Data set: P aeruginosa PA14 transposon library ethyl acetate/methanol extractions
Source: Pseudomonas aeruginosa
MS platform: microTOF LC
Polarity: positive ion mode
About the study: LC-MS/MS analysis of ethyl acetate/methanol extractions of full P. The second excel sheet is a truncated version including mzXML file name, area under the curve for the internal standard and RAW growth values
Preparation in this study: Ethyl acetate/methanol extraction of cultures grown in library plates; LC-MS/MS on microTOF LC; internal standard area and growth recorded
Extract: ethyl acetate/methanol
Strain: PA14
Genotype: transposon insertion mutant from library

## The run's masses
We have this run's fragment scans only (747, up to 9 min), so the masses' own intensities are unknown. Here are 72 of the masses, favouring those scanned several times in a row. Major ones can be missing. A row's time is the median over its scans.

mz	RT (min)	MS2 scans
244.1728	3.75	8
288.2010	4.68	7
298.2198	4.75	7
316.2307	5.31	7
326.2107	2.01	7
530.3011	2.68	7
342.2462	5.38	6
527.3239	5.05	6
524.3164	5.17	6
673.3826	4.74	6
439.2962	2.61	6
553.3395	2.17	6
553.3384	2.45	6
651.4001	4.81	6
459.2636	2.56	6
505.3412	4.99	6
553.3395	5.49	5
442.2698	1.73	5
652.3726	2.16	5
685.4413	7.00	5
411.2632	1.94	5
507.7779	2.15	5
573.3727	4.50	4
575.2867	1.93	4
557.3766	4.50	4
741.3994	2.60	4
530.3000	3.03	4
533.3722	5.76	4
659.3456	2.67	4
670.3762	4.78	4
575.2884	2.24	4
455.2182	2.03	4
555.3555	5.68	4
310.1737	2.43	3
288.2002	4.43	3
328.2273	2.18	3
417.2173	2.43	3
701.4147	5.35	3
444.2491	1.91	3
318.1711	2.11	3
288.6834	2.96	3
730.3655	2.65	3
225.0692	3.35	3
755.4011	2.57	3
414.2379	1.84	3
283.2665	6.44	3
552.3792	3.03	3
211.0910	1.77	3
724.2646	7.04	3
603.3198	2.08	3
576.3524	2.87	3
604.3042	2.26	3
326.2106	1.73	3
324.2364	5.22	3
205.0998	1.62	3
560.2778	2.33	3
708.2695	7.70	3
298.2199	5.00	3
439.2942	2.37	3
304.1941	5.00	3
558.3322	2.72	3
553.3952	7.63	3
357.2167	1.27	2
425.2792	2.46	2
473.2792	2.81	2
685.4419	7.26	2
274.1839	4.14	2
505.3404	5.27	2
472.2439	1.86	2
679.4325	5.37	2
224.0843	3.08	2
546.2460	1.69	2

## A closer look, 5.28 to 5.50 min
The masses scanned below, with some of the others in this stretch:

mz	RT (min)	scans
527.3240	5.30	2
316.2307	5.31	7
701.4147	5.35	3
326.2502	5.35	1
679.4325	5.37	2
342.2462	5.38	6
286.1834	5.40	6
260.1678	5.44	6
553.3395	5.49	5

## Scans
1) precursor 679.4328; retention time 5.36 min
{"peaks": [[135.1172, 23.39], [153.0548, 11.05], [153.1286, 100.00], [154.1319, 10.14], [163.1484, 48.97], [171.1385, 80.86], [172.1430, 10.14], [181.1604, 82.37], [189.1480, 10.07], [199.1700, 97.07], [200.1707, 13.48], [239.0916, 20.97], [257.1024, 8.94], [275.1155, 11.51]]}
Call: Tentatively CCCCCCCCCC(CC(=O)OC(CCCCCCC)CC(=O)O)OC1OC(C)C(O)C(O)C1OC1OC(C)C(O)C(O)C1O or a related isomer (C34H62O13, [M+H]+). (p = 0.52).
Ranked candidates for C34H62O13 [M+H]+:
18% CCCCCCCCCC(CC(=O)OC(CCCCCCC)CC(=O)O)OC1OC(C)C(O)C(O)C1OC1OC(C)C(O)C(O)C1O
14% CCCCCCCCCC(CC(=O)O)OC(=O)CC(CCCCCCC)OC1OC(C)C(O)C(O)C1OC1OC(C)C(O)C(O)C1O
68% something else
Peak formulas, by exact mass:
135.1172 C10H15+
153.0548 C8H9O3+
153.1286 C10H17O+
163.1484 C12H19+
171.1385 C10H19O2+
181.1604 C12H21O+
189.1480 C10H21O3+
199.1700 C12H23O2+
239.0916 C12H15O5+
257.1024 C12H17O6+
275.1155 C12H19O7+

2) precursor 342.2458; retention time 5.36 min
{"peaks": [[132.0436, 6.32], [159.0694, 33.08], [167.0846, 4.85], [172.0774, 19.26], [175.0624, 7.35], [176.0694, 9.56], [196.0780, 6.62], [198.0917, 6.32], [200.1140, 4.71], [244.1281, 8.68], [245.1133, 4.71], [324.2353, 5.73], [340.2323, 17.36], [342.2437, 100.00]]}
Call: Composition C22H32NO2+; not identified further. A better scan would help confirm this. (p = 0.92).
Peak formulas, by exact mass:
132.0436 C8H6NO+
167.0846 C13H11+
172.0774 C11H10NO+
176.0694 C10H10NO2+
198.0917 C13H12NO+
324.2353 C22H30NO+ loss of H2O
342.2437 precursor

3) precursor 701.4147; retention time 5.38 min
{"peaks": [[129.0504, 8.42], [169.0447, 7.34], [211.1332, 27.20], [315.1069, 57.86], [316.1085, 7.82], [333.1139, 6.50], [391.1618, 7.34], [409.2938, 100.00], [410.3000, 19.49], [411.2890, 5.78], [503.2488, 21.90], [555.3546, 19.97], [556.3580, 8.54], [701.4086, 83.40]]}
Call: Elutes with scan 1, and the two masses fit one molecule, C34H62O13, as [M+H]+ there and [M+Na]+ here. So this ion is probably C34H62NaO13+.
Peak formulas, by exact mass:
129.0504 C4H10NaO3+
211.1332 C12H19O3+
701.4086 precursor

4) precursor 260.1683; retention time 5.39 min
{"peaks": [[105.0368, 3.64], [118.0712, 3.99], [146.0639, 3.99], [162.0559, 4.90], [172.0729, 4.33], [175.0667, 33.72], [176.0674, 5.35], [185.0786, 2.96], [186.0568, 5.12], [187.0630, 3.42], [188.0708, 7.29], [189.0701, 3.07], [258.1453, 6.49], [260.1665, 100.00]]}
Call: Likely calcium adduct ion: CaC15H26N+. A better scan would help confirm this. (p = 0.65)

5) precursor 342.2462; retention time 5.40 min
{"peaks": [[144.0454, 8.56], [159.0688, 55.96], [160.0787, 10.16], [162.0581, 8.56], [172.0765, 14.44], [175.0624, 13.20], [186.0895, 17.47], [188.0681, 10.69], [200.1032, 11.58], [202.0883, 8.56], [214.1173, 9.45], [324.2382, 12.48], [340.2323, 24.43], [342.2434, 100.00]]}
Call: Best ion formula, uncertain: C22H32NO2+. A better scan would help confirm this.

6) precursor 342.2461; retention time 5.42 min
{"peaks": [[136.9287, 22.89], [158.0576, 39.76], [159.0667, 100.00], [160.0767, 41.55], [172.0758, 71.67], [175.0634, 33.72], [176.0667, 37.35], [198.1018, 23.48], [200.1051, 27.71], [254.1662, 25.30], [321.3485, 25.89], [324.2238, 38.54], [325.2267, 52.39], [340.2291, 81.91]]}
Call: Best ion formula, uncertain: C22H32NO2+. A better scan would help confirm this.

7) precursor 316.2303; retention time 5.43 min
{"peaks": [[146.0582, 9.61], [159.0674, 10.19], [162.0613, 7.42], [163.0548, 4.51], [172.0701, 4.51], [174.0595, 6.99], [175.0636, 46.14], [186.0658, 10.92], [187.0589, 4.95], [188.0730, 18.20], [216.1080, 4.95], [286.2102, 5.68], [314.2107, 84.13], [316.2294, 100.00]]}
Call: Best ion formula, uncertain: C20H30NO2+. A better scan would help confirm this.

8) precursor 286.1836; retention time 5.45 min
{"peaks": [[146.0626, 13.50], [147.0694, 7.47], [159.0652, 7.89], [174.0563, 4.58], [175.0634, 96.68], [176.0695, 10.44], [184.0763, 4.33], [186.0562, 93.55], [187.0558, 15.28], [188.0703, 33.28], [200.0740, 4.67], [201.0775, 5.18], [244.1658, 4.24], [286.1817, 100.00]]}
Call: Likely calcium adduct ion: CaC15H29NNa+. (p = 0.79)

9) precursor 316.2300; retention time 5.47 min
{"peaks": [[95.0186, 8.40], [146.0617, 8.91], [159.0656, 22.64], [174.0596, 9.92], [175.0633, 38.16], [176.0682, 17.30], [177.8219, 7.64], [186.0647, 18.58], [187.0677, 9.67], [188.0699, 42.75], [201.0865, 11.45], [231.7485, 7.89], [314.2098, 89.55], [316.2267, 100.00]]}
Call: Best ion formula, uncertain: C20H30NO2+. A better scan would help confirm this.

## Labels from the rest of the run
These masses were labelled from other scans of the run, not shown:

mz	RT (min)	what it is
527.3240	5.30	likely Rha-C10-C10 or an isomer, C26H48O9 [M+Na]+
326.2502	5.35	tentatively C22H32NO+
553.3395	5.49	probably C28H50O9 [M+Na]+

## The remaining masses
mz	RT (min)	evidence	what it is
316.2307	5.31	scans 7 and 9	tentatively C20H30NO2+
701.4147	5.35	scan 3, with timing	probably [M+Na]+ of the molecule that gives 679.4325 (C34H62O13)
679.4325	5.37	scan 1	tentatively CCCCCCCCCC(CC(=O)OC(CCCCCCC)CC(=O)O)OC1OC(C)C(O)C(O)C1OC1OC(C)C(O)C(O)C1O or an isomer, C34H62O13 [M+H]+
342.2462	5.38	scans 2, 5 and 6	probably C22H32NO2+
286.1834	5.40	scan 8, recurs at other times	probably a calcium adduct ion (perhaps background, or a peak's tail)
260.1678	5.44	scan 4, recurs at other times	probably a calcium adduct ion (perhaps background, or a peak's tail)

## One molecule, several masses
- At 5.37 min, 2 masses probably come from one molecule, tentatively CCCCCCCCCC(CC(=O)OC(CCCCCCC)CC(=O)O)OC1OC(C)C(O)C(O)C1OC1OC(C)C(O)C(O)C1O or an isomer (C34H62O13): 679.4325 [M+H]+ and 701.4147 [M+Na]+.